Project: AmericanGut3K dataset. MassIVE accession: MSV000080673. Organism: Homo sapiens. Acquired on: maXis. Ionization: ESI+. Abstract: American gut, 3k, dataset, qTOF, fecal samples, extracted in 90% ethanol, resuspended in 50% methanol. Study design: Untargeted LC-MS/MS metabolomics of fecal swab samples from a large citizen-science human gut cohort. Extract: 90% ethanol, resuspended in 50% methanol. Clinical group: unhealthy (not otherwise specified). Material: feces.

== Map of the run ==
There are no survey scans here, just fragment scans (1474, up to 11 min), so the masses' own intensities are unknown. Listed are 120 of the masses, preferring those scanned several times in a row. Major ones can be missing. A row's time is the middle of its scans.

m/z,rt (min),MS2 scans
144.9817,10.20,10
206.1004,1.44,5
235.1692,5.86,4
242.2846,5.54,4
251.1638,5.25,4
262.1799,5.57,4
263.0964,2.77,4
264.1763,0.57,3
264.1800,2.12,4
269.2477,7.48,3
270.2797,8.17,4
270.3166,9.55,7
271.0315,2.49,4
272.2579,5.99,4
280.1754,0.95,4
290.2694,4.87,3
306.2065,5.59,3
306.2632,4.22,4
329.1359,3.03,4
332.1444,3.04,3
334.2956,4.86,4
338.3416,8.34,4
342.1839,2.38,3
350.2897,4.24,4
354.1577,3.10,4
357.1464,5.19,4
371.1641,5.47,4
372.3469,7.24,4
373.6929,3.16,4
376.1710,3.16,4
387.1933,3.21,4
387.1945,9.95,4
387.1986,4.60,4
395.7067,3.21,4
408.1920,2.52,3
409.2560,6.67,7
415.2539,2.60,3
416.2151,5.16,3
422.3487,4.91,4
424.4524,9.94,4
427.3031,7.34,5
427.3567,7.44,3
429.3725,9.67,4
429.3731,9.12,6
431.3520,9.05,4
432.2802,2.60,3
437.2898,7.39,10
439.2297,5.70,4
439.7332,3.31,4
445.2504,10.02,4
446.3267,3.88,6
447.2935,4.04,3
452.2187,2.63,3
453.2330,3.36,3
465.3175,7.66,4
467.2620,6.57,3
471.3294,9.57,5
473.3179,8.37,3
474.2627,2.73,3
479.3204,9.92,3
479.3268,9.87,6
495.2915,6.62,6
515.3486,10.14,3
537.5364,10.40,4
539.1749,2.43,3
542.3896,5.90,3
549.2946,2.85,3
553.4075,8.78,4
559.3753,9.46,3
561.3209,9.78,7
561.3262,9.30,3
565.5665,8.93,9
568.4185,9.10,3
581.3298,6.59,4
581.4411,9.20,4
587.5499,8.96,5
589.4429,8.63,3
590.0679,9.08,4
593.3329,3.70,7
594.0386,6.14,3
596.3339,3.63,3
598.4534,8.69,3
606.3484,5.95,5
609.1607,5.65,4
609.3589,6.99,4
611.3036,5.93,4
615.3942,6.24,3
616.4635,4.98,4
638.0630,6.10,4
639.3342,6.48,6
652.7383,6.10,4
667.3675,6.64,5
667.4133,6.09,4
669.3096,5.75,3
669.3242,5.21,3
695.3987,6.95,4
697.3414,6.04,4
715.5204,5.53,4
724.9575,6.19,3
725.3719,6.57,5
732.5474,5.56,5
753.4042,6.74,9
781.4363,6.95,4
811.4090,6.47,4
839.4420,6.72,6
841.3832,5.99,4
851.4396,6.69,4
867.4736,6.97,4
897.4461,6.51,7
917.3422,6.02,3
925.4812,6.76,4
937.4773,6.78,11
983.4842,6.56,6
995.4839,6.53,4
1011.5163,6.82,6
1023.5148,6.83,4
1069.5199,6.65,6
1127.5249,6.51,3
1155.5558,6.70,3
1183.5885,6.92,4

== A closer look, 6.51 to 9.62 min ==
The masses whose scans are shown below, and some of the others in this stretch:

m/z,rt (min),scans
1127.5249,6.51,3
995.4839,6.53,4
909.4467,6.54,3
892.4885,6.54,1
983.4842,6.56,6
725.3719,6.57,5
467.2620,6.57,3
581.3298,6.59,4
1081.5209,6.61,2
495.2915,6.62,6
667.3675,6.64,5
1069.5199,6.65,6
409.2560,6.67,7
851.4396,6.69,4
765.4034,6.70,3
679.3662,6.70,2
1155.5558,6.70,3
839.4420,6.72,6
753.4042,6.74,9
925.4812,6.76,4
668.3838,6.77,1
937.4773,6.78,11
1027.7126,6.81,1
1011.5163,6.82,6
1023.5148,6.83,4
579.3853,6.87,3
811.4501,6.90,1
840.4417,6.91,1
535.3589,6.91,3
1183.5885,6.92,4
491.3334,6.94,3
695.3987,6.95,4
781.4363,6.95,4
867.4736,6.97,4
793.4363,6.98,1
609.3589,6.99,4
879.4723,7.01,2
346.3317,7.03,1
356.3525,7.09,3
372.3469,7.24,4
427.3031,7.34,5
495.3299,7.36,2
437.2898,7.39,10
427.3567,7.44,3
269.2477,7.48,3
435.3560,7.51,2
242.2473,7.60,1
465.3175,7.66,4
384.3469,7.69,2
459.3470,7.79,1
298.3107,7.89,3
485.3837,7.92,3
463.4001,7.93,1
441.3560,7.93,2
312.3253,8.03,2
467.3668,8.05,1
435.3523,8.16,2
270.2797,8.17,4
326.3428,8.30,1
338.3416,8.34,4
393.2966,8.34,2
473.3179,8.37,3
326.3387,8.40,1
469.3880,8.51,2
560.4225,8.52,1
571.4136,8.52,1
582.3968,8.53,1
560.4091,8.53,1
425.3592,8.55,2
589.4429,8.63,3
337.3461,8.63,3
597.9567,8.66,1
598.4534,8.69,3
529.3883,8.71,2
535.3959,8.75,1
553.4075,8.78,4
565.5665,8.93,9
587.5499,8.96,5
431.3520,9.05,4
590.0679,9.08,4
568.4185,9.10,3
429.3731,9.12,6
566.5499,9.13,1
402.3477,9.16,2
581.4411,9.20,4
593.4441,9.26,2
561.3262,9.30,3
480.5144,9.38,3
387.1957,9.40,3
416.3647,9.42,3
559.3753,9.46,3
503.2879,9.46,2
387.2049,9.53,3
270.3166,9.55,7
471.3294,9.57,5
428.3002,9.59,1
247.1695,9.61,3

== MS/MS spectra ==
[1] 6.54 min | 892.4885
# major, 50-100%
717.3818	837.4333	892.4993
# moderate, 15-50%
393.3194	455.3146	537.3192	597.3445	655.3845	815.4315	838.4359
Ion formula probably C43H74NO18+. A better scan would help confirm this. (p = 0.79).
Annotated peaks:
  393.3194 C21H45O6+
  455.3146 C29H43O4+
  597.3445 C28H53O13+
  655.3845 C31H59O14+
  815.4315 C40H65NO16+•
  837.4333 C39H67NO18+•

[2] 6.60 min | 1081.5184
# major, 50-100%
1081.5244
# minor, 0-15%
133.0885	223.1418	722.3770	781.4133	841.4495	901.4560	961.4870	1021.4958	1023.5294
Neutral losses: C2H4O2 to 1021.4958, C6H12O6 to 901.4560.

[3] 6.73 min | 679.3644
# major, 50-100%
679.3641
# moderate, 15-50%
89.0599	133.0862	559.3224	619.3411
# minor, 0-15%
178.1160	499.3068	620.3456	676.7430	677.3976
Neutral losses: C2H4O2 to 619.3411. Low-mass fragments fit 133.0862 C6H13O3+, 89.0599 C4H9O2+. Commonly read as 133.0862 (polyethylene glycol unit), 89.0599 (polyethylene glycol unit), though other structures fit.

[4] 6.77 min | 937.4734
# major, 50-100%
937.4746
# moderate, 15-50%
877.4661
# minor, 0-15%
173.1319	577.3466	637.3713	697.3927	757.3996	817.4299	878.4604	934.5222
Ion formula probably C46H74NaO18+. (p = 0.58).
Annotated peaks:
  173.1319 C13H17+
  577.3466 C34H50NaO6+
  637.3713 C36H54NaO8+
  937.4746 C46H74NaO18+ precursor

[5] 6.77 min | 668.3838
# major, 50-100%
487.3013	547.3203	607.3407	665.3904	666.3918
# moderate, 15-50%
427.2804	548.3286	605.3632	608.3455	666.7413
No confident match or formula.

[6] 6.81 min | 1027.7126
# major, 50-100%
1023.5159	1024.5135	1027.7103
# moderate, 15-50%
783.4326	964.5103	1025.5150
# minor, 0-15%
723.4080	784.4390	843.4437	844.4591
Ion formula probably C51H104NaO18+. Another ion of the same compound would help confirm this. Some main peaks are unassigned, so the spectrum may be mixed.

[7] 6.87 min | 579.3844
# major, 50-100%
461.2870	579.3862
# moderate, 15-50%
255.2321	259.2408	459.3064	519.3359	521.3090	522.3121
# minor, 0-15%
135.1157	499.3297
Unassigned.

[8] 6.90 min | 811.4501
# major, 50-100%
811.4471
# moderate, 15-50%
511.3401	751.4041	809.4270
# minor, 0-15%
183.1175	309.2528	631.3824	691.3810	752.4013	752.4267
Neutral losses: C6H12O6 to 631.3824.

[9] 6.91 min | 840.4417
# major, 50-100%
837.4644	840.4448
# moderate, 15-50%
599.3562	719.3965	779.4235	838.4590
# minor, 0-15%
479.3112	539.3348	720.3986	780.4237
Ion formula probably C41H68NaO16+. The selected precursor is its M+1 isotope peak. (p = 0.71)

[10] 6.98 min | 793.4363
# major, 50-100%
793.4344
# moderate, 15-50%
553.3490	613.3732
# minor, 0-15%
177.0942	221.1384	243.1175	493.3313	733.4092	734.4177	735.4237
Neutral losses: C6H12O6 to 613.3732.

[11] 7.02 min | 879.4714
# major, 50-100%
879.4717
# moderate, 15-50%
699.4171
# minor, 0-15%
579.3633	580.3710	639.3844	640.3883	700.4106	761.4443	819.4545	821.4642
Ion formula probably C44H72NaO16+. (p = 0.60).
Annotated peaks:
  579.3633 C34H52NaO6+
  580.3710 C34H53NaO6+•
  639.3844 C36H56NaO8+
  700.4106 C38H61NaO10+•
  819.4545 C44H67O14+
  879.4717 C44H72NaO16+ precursor

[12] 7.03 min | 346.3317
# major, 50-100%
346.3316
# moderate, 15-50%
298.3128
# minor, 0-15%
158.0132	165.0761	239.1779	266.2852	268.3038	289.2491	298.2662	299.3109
Ion formula probably C20H44NO3+. A better scan would help confirm this.

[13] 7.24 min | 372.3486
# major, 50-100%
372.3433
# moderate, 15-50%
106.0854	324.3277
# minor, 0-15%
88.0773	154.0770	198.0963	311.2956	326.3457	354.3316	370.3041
Low-mass fragments fit 106.0854 C4H12NO2+.

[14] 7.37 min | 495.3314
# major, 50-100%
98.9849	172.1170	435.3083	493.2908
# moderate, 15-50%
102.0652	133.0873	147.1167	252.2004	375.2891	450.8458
Neutral losses: C2H4O2 to 435.3083. Low-mass fragments fit 147.1167 C11H15+, 102.0652 C3H8N3O+.

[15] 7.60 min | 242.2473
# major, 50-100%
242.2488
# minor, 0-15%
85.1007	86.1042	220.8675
Ion formula probably C15H32NO+.

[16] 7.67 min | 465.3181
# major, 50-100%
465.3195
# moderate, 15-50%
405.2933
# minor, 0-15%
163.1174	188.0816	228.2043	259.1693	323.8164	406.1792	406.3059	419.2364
Ion formula probably C25H46NaO6+. A better scan would help confirm this.

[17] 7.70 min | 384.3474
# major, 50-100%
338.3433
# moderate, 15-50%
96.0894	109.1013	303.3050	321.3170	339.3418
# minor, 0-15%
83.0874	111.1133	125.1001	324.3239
Likely formula C23H45NO3 ([M+H]+, ion C23H46NO3+).

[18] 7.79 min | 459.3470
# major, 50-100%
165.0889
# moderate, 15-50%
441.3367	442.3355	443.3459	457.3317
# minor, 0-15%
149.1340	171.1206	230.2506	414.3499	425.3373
Ion formula probably C29H47O4+. Some main peaks are unassigned, so the spectrum may be mixed.

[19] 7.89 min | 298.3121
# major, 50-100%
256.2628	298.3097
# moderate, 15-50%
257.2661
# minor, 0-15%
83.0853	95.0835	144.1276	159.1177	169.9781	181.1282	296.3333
Likely formula C19H39NO ([M+H]+, ion C19H40NO+). A better scan would help confirm this. (p = 0.88).
Candidates for C19H39NO [M+H]+, with the chance of each:
  Hexadecanoic acid propylamide, CCCCCCCCCCCCCCCC(=O)NCCC (29%)
  Palmitoylisopropylamide, CCCCCCCCCCCCCCCC(=O)NC(C)C (4%)
  other (67%)
Annotated peaks:
  256.2628 C16H34NO+ (loss of C3H6)
  298.3097 C19H40NO+ precursor

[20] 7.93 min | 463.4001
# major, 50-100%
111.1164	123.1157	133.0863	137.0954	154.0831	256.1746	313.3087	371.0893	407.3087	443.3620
The ion is C26H55O6+. A better scan would help confirm this. Some main peaks are unassigned, so the spectrum may be mixed.

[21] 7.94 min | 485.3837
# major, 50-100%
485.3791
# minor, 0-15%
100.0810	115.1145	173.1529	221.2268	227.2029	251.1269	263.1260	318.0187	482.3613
Ion formula probably C28H53O6+. A better scan would help confirm this.

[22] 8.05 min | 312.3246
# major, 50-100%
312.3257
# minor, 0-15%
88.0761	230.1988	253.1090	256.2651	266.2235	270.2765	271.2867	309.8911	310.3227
The ion is C20H42NO+. A better scan would help confirm this.

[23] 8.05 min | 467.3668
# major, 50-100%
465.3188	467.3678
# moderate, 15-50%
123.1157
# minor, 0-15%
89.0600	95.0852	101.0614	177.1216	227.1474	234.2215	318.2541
Low-mass fragments fit 95.0852 C7H11+, 89.0600 C4H9O2+. Commonly read as 89.0600 (polyethylene glycol unit), though other structures fit.

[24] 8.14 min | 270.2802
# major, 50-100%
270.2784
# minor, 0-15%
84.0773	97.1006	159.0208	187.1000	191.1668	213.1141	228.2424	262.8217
The ion is C17H36NO+. A better scan would help confirm this.

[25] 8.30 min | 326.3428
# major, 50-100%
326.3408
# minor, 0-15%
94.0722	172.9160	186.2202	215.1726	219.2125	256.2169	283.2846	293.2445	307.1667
Ion formula probably C21H44NO+. A better scan would help confirm this.

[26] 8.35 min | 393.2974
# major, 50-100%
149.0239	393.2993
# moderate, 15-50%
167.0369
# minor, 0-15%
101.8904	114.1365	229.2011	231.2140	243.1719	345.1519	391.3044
Ion formula probably C24H41O4+. A better scan would help confirm this. (p = 0.76).
Annotated peaks:
  149.0239 C8H5O3+
  393.2993 C24H41O4+ precursor

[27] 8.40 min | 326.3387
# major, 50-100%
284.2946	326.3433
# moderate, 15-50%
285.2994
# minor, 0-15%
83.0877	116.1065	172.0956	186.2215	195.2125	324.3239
Ion formula probably C21H44NO+. (p = 0.80).
Candidates for C21H43NO [M+H]+, with the chance of each:
  N-propan-2-yloctadecanamide, CCCCCCCCCCCCCCCCCC(=O)NC(C)C (8%)
  16-methyl-N-propan-2-ylheptadecanamide, CC(C)CCCCCCCCCCCCCCC(=O)NC(C)C (4%)
  other (88%)
Annotated peaks:
  116.1065 C6H14NO+
  186.2215 C12H28N+ (loss of C9H16O)
  284.2946 C18H38NO+ (loss of C3H6)
  326.3433 C21H44NO+ precursor

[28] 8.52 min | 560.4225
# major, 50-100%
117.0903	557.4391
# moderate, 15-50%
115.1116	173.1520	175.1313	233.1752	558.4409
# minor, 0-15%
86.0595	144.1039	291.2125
Low-mass fragments fit 86.0595 C4H8NO+.

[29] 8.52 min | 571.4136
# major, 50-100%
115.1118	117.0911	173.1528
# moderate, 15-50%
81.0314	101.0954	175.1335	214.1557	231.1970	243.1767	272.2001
Low-mass fragments fit 117.0911 C6H13O2+, 115.1118 C7H15O+.

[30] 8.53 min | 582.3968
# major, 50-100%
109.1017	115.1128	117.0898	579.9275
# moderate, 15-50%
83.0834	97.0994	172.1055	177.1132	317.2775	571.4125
Low-mass fragments fit 109.1017 C8H13+.

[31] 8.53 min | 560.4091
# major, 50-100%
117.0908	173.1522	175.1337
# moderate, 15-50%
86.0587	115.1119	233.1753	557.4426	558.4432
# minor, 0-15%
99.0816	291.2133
Ion formula probably C37H54NO3+. A better scan would help confirm this. (p = 0.62).
Annotated peaks:
  115.1119 C7H15O+
  117.0908 C6H13O2+
  173.1522 C10H21O2+

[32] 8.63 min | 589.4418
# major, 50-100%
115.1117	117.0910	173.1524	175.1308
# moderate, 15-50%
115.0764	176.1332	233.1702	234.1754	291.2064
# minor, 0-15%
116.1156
Ion formula probably C36H61O6+. A better scan would help confirm this. (p = 0.55).
Annotated peaks:
  115.1117 C7H15O+
  117.0910 C6H13O2+
  173.1524 C10H21O2+

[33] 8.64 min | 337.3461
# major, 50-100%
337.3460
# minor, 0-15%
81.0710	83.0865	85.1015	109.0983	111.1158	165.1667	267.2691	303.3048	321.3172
Ion formula probably C23H45O+. A better scan would help confirm this.

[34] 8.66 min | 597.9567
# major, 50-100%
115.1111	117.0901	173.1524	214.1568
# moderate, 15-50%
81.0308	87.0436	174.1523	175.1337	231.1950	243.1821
Low-mass fragments fit 87.0436 C4H7O2+.

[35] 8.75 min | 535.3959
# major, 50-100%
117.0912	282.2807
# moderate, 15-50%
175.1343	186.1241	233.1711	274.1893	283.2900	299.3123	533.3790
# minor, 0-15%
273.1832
Low-mass fragments fit 117.0912 C6H13O2+.

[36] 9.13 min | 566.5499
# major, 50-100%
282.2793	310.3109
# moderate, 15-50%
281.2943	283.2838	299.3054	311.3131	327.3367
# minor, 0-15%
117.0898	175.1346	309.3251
Candidate ion formulas, none certain: C36H72NO3+ 0.61. Top candidate: [M+H]+ of C36H71NO3. Assuming C36H72NO3+: fragments: 310.3109 C20H40NO+, 282.2793 C18H36NO+, 117.0898 C6H13O2+.

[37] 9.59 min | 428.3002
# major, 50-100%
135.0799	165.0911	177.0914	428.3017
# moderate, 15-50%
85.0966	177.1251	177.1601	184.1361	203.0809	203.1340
Unknown.

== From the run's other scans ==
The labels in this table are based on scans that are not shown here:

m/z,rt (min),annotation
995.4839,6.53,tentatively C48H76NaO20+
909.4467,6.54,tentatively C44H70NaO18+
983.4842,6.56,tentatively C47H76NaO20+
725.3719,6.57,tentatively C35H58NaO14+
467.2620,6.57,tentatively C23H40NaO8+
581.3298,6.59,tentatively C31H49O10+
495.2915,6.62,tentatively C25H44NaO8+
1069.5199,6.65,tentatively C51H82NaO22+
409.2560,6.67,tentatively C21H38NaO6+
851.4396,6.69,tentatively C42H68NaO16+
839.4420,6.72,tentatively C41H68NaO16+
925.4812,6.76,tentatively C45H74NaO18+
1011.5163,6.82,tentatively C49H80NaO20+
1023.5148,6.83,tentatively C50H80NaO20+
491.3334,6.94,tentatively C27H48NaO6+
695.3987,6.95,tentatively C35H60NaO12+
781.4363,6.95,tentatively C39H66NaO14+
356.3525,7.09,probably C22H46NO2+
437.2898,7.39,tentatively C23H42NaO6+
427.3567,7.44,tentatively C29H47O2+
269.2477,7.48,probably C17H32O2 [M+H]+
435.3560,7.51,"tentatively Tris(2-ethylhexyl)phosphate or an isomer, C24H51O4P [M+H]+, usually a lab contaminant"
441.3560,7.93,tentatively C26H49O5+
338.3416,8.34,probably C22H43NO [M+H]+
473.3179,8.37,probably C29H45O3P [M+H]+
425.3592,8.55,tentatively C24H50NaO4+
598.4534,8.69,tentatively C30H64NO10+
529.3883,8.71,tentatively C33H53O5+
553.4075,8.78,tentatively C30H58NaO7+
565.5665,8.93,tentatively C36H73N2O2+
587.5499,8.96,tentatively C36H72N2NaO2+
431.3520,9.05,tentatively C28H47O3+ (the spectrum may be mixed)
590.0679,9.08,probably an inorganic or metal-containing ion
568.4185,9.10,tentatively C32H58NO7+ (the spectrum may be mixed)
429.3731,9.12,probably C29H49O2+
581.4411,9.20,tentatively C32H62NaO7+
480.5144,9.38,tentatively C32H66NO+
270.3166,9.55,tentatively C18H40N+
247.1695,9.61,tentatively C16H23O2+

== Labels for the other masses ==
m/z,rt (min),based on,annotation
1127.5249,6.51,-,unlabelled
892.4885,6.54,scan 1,tentatively C43H74NO18+
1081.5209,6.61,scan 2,unlabelled
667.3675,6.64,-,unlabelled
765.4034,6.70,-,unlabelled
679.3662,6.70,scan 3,unlabelled
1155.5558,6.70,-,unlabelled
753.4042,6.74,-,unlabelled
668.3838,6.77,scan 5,unlabelled
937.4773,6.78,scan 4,tentatively C46H74NaO18+
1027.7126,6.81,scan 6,tentatively C51H104NaO18+ (the spectrum may be mixed)
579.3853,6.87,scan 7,unlabelled
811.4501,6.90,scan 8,unlabelled
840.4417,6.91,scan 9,perhaps an isotope peak of C41H68NaO16+
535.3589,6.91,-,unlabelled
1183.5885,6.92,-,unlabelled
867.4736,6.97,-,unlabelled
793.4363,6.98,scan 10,unlabelled
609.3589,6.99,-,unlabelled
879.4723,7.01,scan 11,tentatively C44H72NaO16+
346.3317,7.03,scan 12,tentatively C20H44NO3+
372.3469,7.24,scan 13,unlabelled
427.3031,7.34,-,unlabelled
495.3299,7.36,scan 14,unlabelled
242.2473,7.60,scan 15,tentatively C15H32NO+
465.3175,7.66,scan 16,tentatively C25H46NaO6+
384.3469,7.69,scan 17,probably C23H45NO3 [M+H]+
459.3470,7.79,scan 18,tentatively C29H47O4+ (the spectrum may be mixed)
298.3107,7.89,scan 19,probably C19H39NO [M+H]+
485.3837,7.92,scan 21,tentatively C28H53O6+
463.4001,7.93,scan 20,probably C26H55O6+ (the spectrum may be mixed)
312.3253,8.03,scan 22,probably C20H42NO+
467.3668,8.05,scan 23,unlabelled
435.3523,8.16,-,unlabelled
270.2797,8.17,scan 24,probably C17H36NO+
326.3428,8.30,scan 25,tentatively C21H44NO+
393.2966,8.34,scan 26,tentatively C24H41O4+
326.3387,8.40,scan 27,tentatively C21H44NO+
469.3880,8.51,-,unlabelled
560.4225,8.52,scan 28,unlabelled
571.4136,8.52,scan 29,unlabelled
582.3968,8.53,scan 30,unlabelled
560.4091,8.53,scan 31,tentatively C37H54NO3+
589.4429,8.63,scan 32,tentatively C36H61O6+
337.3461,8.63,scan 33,tentatively C23H45O+
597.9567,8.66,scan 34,unlabelled
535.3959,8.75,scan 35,unlabelled
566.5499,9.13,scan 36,unlabelled
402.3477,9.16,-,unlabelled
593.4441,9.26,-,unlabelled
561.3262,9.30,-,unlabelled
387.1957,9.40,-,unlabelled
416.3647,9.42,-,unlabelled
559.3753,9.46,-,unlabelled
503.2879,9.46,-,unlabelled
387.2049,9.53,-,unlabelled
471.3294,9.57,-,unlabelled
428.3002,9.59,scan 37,unlabelled